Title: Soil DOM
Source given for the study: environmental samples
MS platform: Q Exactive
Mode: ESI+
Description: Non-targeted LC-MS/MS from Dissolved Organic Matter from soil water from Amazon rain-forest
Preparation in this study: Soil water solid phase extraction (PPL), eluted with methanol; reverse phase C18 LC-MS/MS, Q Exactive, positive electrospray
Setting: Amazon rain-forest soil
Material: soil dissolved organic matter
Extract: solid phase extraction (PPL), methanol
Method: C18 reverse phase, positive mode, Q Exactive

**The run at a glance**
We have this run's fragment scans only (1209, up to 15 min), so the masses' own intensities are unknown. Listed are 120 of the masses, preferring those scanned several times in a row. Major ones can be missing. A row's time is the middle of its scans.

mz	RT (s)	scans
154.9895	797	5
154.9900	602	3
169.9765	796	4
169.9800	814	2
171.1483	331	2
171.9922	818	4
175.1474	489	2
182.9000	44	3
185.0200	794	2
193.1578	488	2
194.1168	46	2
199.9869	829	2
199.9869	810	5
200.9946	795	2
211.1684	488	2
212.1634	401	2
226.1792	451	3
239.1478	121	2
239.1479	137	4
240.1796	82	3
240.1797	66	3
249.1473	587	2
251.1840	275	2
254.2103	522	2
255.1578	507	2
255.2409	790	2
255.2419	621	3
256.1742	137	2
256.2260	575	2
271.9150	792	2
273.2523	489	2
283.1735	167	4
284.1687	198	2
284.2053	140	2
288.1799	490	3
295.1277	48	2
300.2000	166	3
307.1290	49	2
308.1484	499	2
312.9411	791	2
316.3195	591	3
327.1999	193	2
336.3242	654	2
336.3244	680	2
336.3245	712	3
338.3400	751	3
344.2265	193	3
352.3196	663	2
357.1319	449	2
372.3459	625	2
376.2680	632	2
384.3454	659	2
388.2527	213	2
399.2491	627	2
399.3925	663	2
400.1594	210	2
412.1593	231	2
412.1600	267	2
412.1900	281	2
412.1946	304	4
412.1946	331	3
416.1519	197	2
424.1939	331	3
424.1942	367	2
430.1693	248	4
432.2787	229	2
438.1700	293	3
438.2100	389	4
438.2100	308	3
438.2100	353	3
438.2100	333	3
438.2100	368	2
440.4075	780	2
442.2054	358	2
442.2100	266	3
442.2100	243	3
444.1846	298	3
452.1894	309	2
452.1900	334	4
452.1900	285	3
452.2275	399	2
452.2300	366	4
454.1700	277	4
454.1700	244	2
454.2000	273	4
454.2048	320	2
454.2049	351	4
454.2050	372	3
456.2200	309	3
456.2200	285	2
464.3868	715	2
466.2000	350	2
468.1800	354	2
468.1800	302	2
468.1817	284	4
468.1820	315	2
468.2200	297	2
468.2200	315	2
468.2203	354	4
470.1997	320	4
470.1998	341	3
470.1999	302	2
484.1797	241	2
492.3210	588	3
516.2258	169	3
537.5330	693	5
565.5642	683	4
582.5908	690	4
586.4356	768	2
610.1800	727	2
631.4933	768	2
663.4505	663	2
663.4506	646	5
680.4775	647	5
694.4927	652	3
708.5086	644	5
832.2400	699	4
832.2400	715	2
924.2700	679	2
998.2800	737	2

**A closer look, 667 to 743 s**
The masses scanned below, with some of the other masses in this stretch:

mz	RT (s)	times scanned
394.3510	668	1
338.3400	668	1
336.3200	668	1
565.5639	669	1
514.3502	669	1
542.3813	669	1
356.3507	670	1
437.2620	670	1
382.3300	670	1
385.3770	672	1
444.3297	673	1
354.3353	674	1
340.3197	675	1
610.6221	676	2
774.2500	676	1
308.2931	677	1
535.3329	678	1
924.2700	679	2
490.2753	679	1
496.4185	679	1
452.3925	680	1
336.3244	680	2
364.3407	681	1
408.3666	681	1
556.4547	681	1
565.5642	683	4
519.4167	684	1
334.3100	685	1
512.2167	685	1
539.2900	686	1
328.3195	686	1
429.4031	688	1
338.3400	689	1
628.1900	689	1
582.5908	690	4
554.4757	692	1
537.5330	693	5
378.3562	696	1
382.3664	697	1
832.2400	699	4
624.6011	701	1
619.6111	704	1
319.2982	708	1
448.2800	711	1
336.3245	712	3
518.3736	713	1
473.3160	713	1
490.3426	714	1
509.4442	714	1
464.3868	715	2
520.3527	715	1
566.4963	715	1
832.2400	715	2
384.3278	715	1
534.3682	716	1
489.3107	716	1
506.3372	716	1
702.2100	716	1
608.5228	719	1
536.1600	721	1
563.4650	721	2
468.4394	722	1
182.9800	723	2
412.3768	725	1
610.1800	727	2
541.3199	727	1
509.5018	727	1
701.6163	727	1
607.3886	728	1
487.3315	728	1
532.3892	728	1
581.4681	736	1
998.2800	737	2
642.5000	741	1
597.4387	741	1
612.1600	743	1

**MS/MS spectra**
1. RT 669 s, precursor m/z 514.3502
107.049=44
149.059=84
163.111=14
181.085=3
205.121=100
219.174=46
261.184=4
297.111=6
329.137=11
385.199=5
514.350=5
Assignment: Ion formula C31H48NO5+; adduct and structure open. (p = 0.95).
Fragment ions: 107.049 C7H7O+; 149.059 C9H9O2+; 163.111 C11H15O+; 205.121 C13H17O2+; 219.174 C15H23O+; 261.184 C17H25O2+; 329.137 C19H21O5+; 385.199 C23H29O5+; 514.350 C31H48NO5+ (precursor)

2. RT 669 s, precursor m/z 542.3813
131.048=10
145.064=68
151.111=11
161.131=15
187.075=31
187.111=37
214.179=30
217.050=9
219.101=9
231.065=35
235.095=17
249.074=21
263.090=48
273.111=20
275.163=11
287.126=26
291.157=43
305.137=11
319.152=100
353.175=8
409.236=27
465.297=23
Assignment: Tentative composition C33H52NO5+. (p = 0.82).
Fragment ions: 131.048 C9H7O+; 145.064 C10H9O+; 151.111 C10H15O+; 187.075 C12H11O2+; 187.111 C13H15O+; 214.179 C12H24NO2+; 219.101 C13H15O3+; 231.065 C13H11O4+; 235.095 C13H15O4+; 249.074 C13H13O5+; 263.090 C14H15O5+; 273.111 C16H17O4+; 275.163 C17H23O3+; 287.126 C17H19O4+; 291.157 C17H23O4+; 305.137 C17H21O5+; 319.152 C18H23O5+; 465.297 C30H41O4+

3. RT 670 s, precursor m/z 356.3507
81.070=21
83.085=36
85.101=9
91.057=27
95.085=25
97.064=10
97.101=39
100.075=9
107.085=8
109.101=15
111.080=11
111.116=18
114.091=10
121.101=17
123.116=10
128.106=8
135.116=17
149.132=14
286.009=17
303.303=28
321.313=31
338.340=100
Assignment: Ion formula C22H46NO2+; adduct and structure open. (p = 1.00). Class: Fatty Acyls.
Fragment ions: 81.070 C6H9+; 83.085 C6H11+; 85.101 C6H13+; 95.085 C7H11+; 97.064 C6H9O+; 97.101 C7H13+; 100.075 C5H10NO+; 107.085 C8H11+; 109.101 C8H13+; 111.080 C7H11O+; 111.116 C8H15+; 114.091 C6H12NO+; 121.101 C9H13+; 123.116 C9H15+; 128.106 C7H14NO+; 135.116 C10H15+; 149.132 C11H17+; 303.303 C22H39+ loss of 2 H2O + NH3; 321.313 C22H41O+ loss of H2O + NH3; 338.340 C22H44NO+ loss of H2O

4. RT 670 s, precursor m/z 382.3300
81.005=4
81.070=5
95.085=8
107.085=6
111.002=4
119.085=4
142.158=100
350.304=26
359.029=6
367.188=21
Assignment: Ion formula C23H44NO3+; adduct and structure open. (p = 1.00).
Fragment ions: 81.070 C6H9+; 95.085 C7H11+; 107.085 C8H11+; 119.085 C9H11+; 142.158 C9H20N+; 350.304 C22H40NO2+ loss of CH4O

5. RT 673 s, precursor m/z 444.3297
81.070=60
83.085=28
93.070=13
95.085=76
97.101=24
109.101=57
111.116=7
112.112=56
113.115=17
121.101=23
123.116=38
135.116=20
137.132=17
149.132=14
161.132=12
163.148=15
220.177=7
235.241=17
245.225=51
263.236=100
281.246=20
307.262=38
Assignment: Ion formula C24H46NO6+; adduct and structure open. (p = 0.99). Class: Fatty Acyls.
Fragment ions: 81.070 C6H9+; 83.085 C6H11+; 93.070 C7H9+; 95.085 C7H11+; 97.101 C7H13+; 109.101 C8H13+; 111.116 C8H15+; 121.101 C9H13+; 123.116 C9H15+; 135.116 C10H15+; 137.132 C10H17+; 149.132 C11H17+; 161.132 C12H17+; 163.148 C12H19+; 235.241 C17H31+; 263.236 C18H31O+; 281.246 C18H33O2+; 307.262 C20H35O2+

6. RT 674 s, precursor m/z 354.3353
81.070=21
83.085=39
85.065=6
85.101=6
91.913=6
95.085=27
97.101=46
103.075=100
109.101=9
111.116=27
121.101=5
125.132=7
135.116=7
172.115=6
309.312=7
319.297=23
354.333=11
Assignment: Ion formula C22H44NO2+; adduct and structure open. (p = 0.99).
Fragment ions: 81.070 C6H9+; 83.085 C6H11+; 85.065 C5H9O+; 85.101 C6H13+; 95.085 C7H11+; 97.101 C7H13+; 103.075 C5H11O2+; 109.101 C8H13+; 111.116 C8H15+; 121.101 C9H13+; 125.132 C9H17+; 135.116 C10H15+; 319.297 C22H39O+ loss of H2O + NH3; 354.333 C22H44NO2+ (precursor)

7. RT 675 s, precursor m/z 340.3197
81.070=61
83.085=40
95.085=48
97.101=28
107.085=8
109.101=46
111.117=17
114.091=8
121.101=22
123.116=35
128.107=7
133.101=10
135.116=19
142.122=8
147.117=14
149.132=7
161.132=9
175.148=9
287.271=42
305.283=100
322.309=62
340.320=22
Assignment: Ion formula C21H42NO2+; adduct and structure open. (p = 1.00). Class: Fatty Acyls.
Fragment ions: 81.070 C6H9+; 83.085 C6H11+; 95.085 C7H11+; 97.101 C7H13+; 107.085 C8H11+; 109.101 C8H13+; 111.117 C8H15+; 114.091 C6H12NO+; 121.101 C9H13+; 123.116 C9H15+; 128.107 C7H14NO+; 133.101 C10H13+; 135.116 C10H15+; 142.122 C8H16NO+; 147.117 C11H15+; 149.132 C11H17+; 161.132 C12H17+; 175.148 C13H19+; 305.283 C21H37O+ loss of H2O + NH3; 322.309 C21H40NO+ loss of H2O; 340.320 C21H42NO2+ (precursor)

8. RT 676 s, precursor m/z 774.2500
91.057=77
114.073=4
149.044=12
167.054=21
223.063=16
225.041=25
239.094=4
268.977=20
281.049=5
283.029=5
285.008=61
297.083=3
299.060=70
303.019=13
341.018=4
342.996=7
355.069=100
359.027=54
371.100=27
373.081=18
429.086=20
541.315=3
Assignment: Reads as siloxane background ion. (p = 0.95)

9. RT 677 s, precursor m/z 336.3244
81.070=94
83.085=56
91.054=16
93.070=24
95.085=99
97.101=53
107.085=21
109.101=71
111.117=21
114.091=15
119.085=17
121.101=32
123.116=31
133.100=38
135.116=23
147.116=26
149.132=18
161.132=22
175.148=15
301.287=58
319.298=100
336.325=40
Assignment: Likely formula C22H41NO ([M+H]+, ion C22H42NO+). (p = 0.95).
Fragment ions: 81.070 C6H9+; 83.085 C6H11+; 91.054 C7H7+; 93.070 C7H9+; 95.085 C7H11+; 97.101 C7H13+; 107.085 C8H11+; 109.101 C8H13+; 111.117 C8H15+; 114.091 C6H12NO+; 119.085 C9H11+; 121.101 C9H13+; 123.116 C9H15+; 133.100 C10H13+; 135.116 C10H15+; 147.116 C11H15+; 149.132 C11H17+; 161.132 C12H17+; 175.148 C13H19+; 301.287 C22H37+ loss of H2O + NH3; 319.298 C22H39O+ loss of NH3; 336.325 C22H42NO+ (precursor)

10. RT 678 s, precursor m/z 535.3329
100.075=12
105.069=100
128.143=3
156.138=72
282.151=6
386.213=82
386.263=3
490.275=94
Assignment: Mass differences fit C2H7N to 490.275. By mass alone: 156.138 C9H18NO+, 105.069 C8H9+, 100.075 C5H10NO+. Tentative formulas, best first: C33H47N2O2S+, score 0.13. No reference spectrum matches.

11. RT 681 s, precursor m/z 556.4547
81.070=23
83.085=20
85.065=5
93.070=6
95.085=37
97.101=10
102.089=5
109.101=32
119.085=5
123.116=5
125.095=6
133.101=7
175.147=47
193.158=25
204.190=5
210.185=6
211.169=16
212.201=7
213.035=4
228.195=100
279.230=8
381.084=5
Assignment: Tentative composition C32H62NO6+. (p = 0.84).
Fragment ions: 81.070 C6H9+; 83.085 C6H11+; 85.065 C5H9O+; 93.070 C7H9+; 95.085 C7H11+; 97.101 C7H13+; 109.101 C8H13+; 119.085 C9H11+; 123.116 C9H15+; 125.095 C8H13O+; 133.101 C10H13+; 175.147 C13H19+; 193.158 C13H21O+; 210.185 C13H24NO+; 211.169 C13H23O2+; 212.201 C13H26NO+; 228.195 C13H26NO2+; 279.230 C18H31O2+

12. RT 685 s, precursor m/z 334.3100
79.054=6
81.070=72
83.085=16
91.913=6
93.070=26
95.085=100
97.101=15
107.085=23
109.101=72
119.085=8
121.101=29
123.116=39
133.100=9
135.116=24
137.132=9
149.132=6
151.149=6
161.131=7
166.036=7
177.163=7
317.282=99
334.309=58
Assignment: Ion formula C22H40NO+; adduct and structure open. (p = 1.00).
Fragment ions: 79.054 C6H7+; 81.070 C6H9+; 83.085 C6H11+; 93.070 C7H9+; 95.085 C7H11+; 97.101 C7H13+; 107.085 C8H11+; 109.101 C8H13+; 119.085 C9H11+; 121.101 C9H13+; 123.116 C9H15+; 133.100 C10H13+; 135.116 C10H15+; 137.132 C10H17+; 149.132 C11H17+; 161.131 C12H17+; 177.163 C13H21+; 317.282 C22H37O+ loss of NH3; 334.309 C22H40NO+ (precursor)

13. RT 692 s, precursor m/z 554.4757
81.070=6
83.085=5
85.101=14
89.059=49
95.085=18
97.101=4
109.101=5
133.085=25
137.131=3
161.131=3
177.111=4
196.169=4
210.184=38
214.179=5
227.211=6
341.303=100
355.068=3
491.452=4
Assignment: By mass alone: 133.085 C6H13O3+, 109.101 C8H13+, 95.085 C7H11+, 89.059 C4H9O2+, 85.101 C6H13+, 81.070 C6H9+. No formula scored well. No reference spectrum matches.

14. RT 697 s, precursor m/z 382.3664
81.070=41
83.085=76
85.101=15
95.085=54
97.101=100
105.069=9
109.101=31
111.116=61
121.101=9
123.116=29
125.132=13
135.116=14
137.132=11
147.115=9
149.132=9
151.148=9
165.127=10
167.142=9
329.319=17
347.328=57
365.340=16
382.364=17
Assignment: Ion formula C24H48NO2+; adduct and structure open. (p = 0.98).
Fragment ions: 81.070 C6H9+; 83.085 C6H11+; 85.101 C6H13+; 95.085 C7H11+; 97.101 C7H13+; 105.069 C8H9+; 109.101 C8H13+; 111.116 C8H15+; 121.101 C9H13+; 123.116 C9H15+; 125.132 C9H17+; 135.116 C10H15+; 137.132 C10H17+; 147.115 C11H15+; 149.132 C11H17+; 151.148 C11H19+; 165.127 C11H17O+; 167.142 C11H19O+; 329.319 C24H41+ loss of 2 H2O + NH3; 347.328 C24H43O+ loss of H2O + NH3; 365.340 C24H45O2+ loss of NH3; 382.364 C24H48NO2+ (precursor)

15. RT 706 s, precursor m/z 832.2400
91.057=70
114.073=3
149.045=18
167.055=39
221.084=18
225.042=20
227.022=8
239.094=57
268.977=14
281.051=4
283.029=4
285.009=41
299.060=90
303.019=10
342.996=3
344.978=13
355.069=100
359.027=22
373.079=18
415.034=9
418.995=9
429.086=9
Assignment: Reads as siloxane background ion. (p = 0.95)

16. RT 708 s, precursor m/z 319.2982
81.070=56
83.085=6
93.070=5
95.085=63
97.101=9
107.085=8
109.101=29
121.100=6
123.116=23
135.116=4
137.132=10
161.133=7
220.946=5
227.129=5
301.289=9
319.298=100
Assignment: Ion formula C22H39O+; adduct and structure open. (p = 1.00).
Fragment ions: 81.070 C6H9+; 83.085 C6H11+; 93.070 C7H9+; 95.085 C7H11+; 97.101 C7H13+; 107.085 C8H11+; 109.101 C8H13+; 121.100 C9H13+; 123.116 C9H15+; 135.116 C10H15+; 137.132 C10H17+; 161.133 C12H17+; 301.289 C22H37+ loss of H2O; 319.298 C22H39O+ (precursor)

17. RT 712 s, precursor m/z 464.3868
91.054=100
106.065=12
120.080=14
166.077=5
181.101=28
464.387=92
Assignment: Ion formula C32H50NO+; adduct and structure open. (p = 1.00).
Fragment ions: 91.054 C7H7+; 106.065 C7H8N+; 120.080 C8H10N+; 181.101 C14H13+; 464.387 C32H50NO+ (precursor)

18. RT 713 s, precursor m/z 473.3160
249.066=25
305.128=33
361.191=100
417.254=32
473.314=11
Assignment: Likely formula C29H45O3P ([M+H]+, ion C29H46O3P+). (p = 0.92). Class: Benzene and substituted derivatives.
Candidates for C29H45O3P [M+H]+, with the chance of each: CC(C)(C)c1ccc(OP(C)(=O)Oc2ccc(C(C)(C)C)cc2C(C)(C)C)c(C(C)(C)C)c1 (0.25); bis(2,4-ditert-butylphenyl) methyl phosphite, COP(Oc1ccc(C(C)(C)C)cc1C(C)(C)C)Oc1ccc(C(C)(C)C)cc1C(C)(C)C (0.14); Cc1cc(C(C)(C)C)c(OP(O)Oc2ccc(C(C)(C)C)cc2C(C)(C)C)c(C(C)(C)C)c1 (0.11); none of these (0.50)
Fragment ions: 249.066 C13H14O3P+; 305.128 C17H22O3P+; 361.191 C21H30O3P+; 417.254 C25H38O3P+ loss of C4H8; 473.314 C29H46O3P+ (precursor)

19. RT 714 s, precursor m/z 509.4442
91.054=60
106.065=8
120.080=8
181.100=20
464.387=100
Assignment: Tentative composition C34H57N2O+. (p = 0.71).
Candidates for C34H53NO [M+NH4]+, with the chance of each: CCCCCCCCCCCCCCCCCCCC(=O)N(Cc1ccccc1)Cc1ccccc1 (in silico) (0.16); none of these (0.84)
Fragment ions: 91.054 C7H7+; 106.065 C7H8N+; 120.080 C8H10N+; 181.100 C14H13+; 464.387 C32H50NO+ loss of C2H7N

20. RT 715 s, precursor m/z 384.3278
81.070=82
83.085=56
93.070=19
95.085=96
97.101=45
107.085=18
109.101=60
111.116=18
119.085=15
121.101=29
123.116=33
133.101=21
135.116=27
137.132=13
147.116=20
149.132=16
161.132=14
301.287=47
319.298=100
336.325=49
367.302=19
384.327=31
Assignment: Likely formula C23H45NOS ([M+H]+, ion C23H46NOS+). (p = 0.85).
Fragment ions: 81.070 C6H9+; 83.085 C6H11+; 93.070 C7H9+; 95.085 C7H11+; 97.101 C7H13+; 107.085 C8H11+; 109.101 C8H13+; 111.116 C8H15+; 119.085 C9H11+; 121.101 C9H13+; 123.116 C9H15+; 133.101 C10H13+; 135.116 C10H15+; 137.132 C10H17+; 147.116 C11H15+; 149.132 C11H17+; 161.132 C12H17+; 301.287 C22H37+; 319.298 C22H39O+; 336.325 C22H42NO+ loss of CH4S; 367.302 C23H43OS+ loss of NH3; 384.327 C23H46NOS+ (precursor)

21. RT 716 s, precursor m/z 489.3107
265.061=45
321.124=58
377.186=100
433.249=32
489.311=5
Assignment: Likely formula C29H45O4P ([M+H]+, ion C29H46O4P+). (p = 0.95). Class: Organic phosphoric acids and derivatives.
Fragment ions: 265.061 C13H14O4P+; 321.124 C17H22O4P+; 377.186 C21H30O4P+; 433.249 C25H38O4P+ loss of C4H8; 489.311 C29H46O4P+ (precursor)

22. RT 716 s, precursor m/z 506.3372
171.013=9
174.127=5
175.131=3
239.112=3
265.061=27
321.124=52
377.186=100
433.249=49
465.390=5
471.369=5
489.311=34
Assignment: Appears at about the same time as scan 21, and the two masses fit one molecule, C29H45O4P, as [M+H]+ there and [M+NH4]+ here. [M+NH4]+ of C29H45O4P; best candidate, uncertain: bis(2,4-ditert-butylphenyl) methyl phosphate, COP(=O)(Oc1ccc(C(C)(C)C)cc1C(C)(C)C)Oc1ccc(C(C)(C)C)cc1C(C)(C)C. (p = 0.64).
Candidates for C29H45O4P [M+NH4]+, with the chance of each: bis(2,4-ditert-butylphenyl) methyl phosphate, COP(=O)(Oc1ccc(C(C)(C)C)cc1C(C)(C)C)Oc1ccc(C(C)(C)C)cc1C(C)(C)C (0.64); none of these (0.36)
Fragment ions: 174.127 C12H16N+; 265.061 C13H14O4P+; 321.124 C17H22O4P+; 377.186 C21H30O4P+; 433.249 C25H38O4P+ loss of C4H11N; 489.311 C29H46O4P+ loss of NH3

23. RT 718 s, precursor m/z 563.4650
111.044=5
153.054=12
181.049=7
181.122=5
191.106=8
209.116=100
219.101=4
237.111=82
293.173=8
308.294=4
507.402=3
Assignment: Likely formula C35H62O5 ([M+H]+, ion C35H63O5+). (p = 0.97).
Fragment ions: 111.044 C6H7O2+; 153.054 C8H9O3+; 181.049 C9H9O4+; 181.122 C11H17O2+; 191.106 C12H15O2+; 209.116 C12H17O3+; 219.101 C13H15O3+; 237.111 C13H17O4+; 293.173 C17H25O4+

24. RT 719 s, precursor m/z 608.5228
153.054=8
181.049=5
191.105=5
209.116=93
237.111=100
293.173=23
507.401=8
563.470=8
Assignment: Tentative composition C37H70NO5+. (p = 0.59).
Fragment ions: 153.054 C8H9O3+; 181.049 C9H9O4+; 191.105 C12H15O2+; 209.116 C12H17O3+; 237.111 C13H17O4+; 293.173 C17H25O4+; 507.401 C31H55O5+

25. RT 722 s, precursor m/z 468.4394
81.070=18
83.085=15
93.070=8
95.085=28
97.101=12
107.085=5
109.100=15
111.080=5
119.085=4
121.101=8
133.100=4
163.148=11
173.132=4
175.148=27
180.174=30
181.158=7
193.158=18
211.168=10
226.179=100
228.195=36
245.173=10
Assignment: Tentative composition C29H58NO3+. (p = 0.59).
Fragment ions: 81.070 C6H9+; 83.085 C6H11+; 93.070 C7H9+; 95.085 C7H11+; 97.101 C7H13+; 107.085 C8H11+; 109.100 C8H13+; 111.080 C7H11O+; 119.085 C9H11+; 121.101 C9H13+; 163.148 C12H19+; 173.132 C13H17+; 175.148 C13H19+; 180.174 C12H22N+; 181.158 C12H21O+; 193.158 C13H21O+; 211.168 C13H23O2+; 226.179 C13H24NO2+; 228.195 C13H26NO2+

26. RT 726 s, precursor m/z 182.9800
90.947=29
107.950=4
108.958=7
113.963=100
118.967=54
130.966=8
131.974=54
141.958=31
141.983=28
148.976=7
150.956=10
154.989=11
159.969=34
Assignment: Reads as inorganic or metal-containing ion. (p = 0.80)

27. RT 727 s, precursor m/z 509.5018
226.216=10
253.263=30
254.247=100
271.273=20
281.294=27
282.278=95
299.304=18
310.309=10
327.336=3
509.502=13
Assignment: Likely formula C32H64N2O2 ([M+H]+, ion C32H65N2O2+). (p = 0.94). Class: Fatty Acyls.
Candidates for C32H64N2O2 [M+H]+, with the chance of each: N-[2-(tetradecanoylamino)ethyl]hexadecanamide, CCCCCCCCCCCCCCCC(=O)NCCNC(=O)CCCCCCCCCCCCC (0.50); none of these (0.50)
Fragment ions: 226.216 C14H28NO+; 253.263 C16H33N2+; 254.247 C16H32NO+; 271.273 C16H35N2O+; 281.294 C18H37N2+; 282.278 C18H36NO+; 299.304 C18H39N2O+; 310.309 C20H40NO+; 509.502 C32H65N2O2+ (precursor)

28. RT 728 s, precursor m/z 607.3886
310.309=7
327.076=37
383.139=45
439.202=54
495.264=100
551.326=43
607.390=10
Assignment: Likely formula C38H55O4P ([M+H]+, ion C38H56O4P+). (p = 0.96). Class: Organic phosphoric acids and derivatives.
Candidates for C38H55O4P [M+H]+, with the chance of each: CC(C)(C)c1ccc(OP(=O)(Oc2ccc(C(C)(C)C)cc2C(C)(C)C)Oc2ccc(C(C)(C)C)cc2C(C)(C)C)cc1 (in silico) (0.15); (2-tert-butylphenyl) bis(2,4-ditert-butylphenyl) phosphate, CC(C)(C)c1ccc(OP(=O)(Oc2ccccc2C(C)(C)C)Oc2ccc(C(C)(C)C)cc2C(C)(C)C)c(C(C)(C)C)c1 (0.14); none of these (0.71)
Fragment ions: 327.076 C18H16O4P+; 383.139 C22H24O4P+; 439.202 C26H32O4P+; 495.264 C30H40O4P+; 551.326 C34H48O4P+ loss of C4H8; 607.390 C38H56O4P+ (precursor)

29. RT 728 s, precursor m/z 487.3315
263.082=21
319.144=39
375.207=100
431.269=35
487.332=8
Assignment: Likely formula C30H47O3P ([M+H]+, ion C30H48O3P+). (p = 0.98). Class: Benzene and substituted derivatives.
Candidates for C30H47O3P [M+H]+, with the chance of each: CCP(=O)(Oc1ccc(C(C)(C)C)cc1C(C)(C)C)Oc1ccc(C(C)(C)C)cc1C(C)(C)C (in silico) (0.08); bis(2,4-ditert-butyl-6-methylphenyl) hydrogen phosphite, Cc1cc(C(C)(C)C)cc(C(C)(C)C)c1OP(O)Oc1c(C)cc(C(C)(C)C)cc1C(C)(C)C (0.06); bis(2,4-ditert-butylphenyl) ethyl phosphite, CCOP(Oc1ccc(C(C)(C)C)cc1C(C)(C)C)Oc1ccc(C(C)(C)C)cc1C(C)(C)C (0.04); bis(2,6-ditert-butyl-4-methylphenyl) hydrogen phosphite, Cc1cc(C(C)(C)C)c(OP(O)Oc2c(C(C)(C)C)cc(C)cc2C(C)(C)C)c(C(C)(C)C)c1 (0.04); none of these (0.78)
Fragment ions: 263.082 C14H16O3P+; 319.144 C18H24O3P+; 375.207 C22H32O3P+; 431.269 C26H40O3P+ loss of C4H8; 487.332 C30H48O3P+ (precursor)

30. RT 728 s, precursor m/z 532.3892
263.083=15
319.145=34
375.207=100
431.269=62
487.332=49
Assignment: Ion formula C32H55NO3P+; adduct and structure open. (p = 0.98). Class: Benzene and substituted derivatives.
Fragment ions: 263.083 C14H16O3P+; 319.145 C18H24O3P+; 375.207 C22H32O3P+; 431.269 C26H40O3P+; 487.332 C30H48O3P+ loss of C2H7N

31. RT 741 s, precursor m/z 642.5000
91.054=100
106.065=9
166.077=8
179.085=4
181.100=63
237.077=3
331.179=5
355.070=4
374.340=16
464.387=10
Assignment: By mass alone: 106.065 C7H8N+, 91.054 C7H7+. No formula scored well. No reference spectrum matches.

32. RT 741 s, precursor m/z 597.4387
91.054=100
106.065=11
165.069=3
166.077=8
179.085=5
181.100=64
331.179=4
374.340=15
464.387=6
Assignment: Tentative formulas, best first: C40H57N2O2+, score 0.60. Top candidate: [M+H]+ of C40H56N2O2. Under C40H57N2O2+: assigned product ions: 464.387 C32H50NO+, 374.340 C25H44NO+, 181.100 C14H13+, 179.085 C14H11+, 106.065 C7H8N+, 91.054 C7H7+. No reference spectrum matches.

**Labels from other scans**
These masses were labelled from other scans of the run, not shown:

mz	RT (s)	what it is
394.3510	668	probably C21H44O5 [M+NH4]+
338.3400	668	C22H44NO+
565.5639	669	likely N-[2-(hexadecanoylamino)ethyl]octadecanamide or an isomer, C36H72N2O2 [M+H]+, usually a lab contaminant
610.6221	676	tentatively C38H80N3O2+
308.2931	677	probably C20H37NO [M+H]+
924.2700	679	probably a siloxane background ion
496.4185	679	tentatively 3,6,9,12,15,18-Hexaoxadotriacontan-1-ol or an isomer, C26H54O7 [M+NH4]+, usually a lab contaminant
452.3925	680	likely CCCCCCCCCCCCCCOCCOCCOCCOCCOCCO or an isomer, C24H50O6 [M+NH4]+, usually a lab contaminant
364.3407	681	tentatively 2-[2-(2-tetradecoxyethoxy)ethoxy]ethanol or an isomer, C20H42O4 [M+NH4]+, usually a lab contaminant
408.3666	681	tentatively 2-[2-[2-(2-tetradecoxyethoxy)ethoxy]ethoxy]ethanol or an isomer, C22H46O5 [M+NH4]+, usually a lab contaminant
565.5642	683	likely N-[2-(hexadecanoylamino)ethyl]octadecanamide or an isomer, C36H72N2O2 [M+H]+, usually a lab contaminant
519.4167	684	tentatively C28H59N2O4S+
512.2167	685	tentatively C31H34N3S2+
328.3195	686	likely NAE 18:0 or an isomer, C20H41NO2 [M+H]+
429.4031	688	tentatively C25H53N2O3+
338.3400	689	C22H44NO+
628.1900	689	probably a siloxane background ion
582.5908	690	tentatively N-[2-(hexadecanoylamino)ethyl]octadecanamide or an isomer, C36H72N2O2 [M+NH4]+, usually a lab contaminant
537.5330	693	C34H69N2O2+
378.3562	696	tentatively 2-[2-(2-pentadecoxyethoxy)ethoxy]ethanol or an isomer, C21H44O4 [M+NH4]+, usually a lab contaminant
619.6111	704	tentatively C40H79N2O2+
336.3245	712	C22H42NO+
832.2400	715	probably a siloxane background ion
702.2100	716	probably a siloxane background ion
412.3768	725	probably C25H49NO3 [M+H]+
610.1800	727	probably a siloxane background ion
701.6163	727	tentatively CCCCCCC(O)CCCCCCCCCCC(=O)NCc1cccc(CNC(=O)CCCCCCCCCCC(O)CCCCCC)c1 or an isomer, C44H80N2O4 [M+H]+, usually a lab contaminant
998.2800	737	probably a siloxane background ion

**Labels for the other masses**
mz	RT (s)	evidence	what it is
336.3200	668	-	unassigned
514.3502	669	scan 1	C31H48NO5+
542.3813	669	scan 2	tentatively C33H52NO5+
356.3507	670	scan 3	C22H46NO2+
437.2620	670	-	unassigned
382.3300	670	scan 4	C23H44NO3+
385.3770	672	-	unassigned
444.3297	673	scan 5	C24H46NO6+
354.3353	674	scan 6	C22H44NO2+
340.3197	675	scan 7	C21H42NO2+
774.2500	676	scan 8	probably a siloxane background ion
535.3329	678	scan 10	unassigned
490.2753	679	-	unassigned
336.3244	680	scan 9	probably C22H41NO [M+H]+
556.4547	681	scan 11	tentatively C32H62NO6+
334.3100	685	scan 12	C22H40NO+
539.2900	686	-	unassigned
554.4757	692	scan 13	unassigned
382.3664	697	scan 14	C24H48NO2+
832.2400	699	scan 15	probably a siloxane background ion
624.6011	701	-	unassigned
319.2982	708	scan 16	C22H39O+
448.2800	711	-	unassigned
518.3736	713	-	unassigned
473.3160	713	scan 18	probably C29H45O3P [M+H]+
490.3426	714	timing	probably [M+NH4]+ of the molecule that gives 473.3160 (C29H45O3P)
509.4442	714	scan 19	tentatively C34H57N2O+
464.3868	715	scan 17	C32H50NO+
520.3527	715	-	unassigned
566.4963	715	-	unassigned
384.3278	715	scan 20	probably C23H45NOS [M+H]+
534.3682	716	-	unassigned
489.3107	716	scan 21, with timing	probably [M+H]+ of the molecule that gives 506.3372 (tentatively bis(2,4-ditert-butylphenyl) methyl phosphate), usually a lab contaminant
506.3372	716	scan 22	tentatively bis(2,4-ditert-butylphenyl) methyl phosphate, C29H45O4P [M+NH4]+, usually a lab contaminant
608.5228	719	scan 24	tentatively C37H70NO5+
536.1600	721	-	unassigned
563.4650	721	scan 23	probably C35H62O5 [M+H]+
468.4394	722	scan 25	tentatively C29H58NO3+
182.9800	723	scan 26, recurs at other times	probably an inorganic or metal-containing ion (perhaps background, or a peak's tail)
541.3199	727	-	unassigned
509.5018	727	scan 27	probably C32H64N2O2 [M+H]+
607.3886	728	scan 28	probably C38H55O4P [M+H]+
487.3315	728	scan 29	probably C30H47O3P [M+H]+
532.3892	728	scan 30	C32H55NO3P+
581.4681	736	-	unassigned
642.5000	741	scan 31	unassigned
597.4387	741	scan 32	unassigned
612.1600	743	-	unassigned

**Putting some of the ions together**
- At 713 s, 2 masses probably come from one molecule, C29H45O3P: 473.3160 [M+H]+ and 490.3426 [M+NH4]+.
- At 716 s, 2 masses probably come from one molecule, tentatively bis(2,4-ditert-butylphenyl) methyl phosphate (C29H45O4P), usually a lab contaminant: 506.3372 [M+NH4]+ and 489.3107 [M+H]+.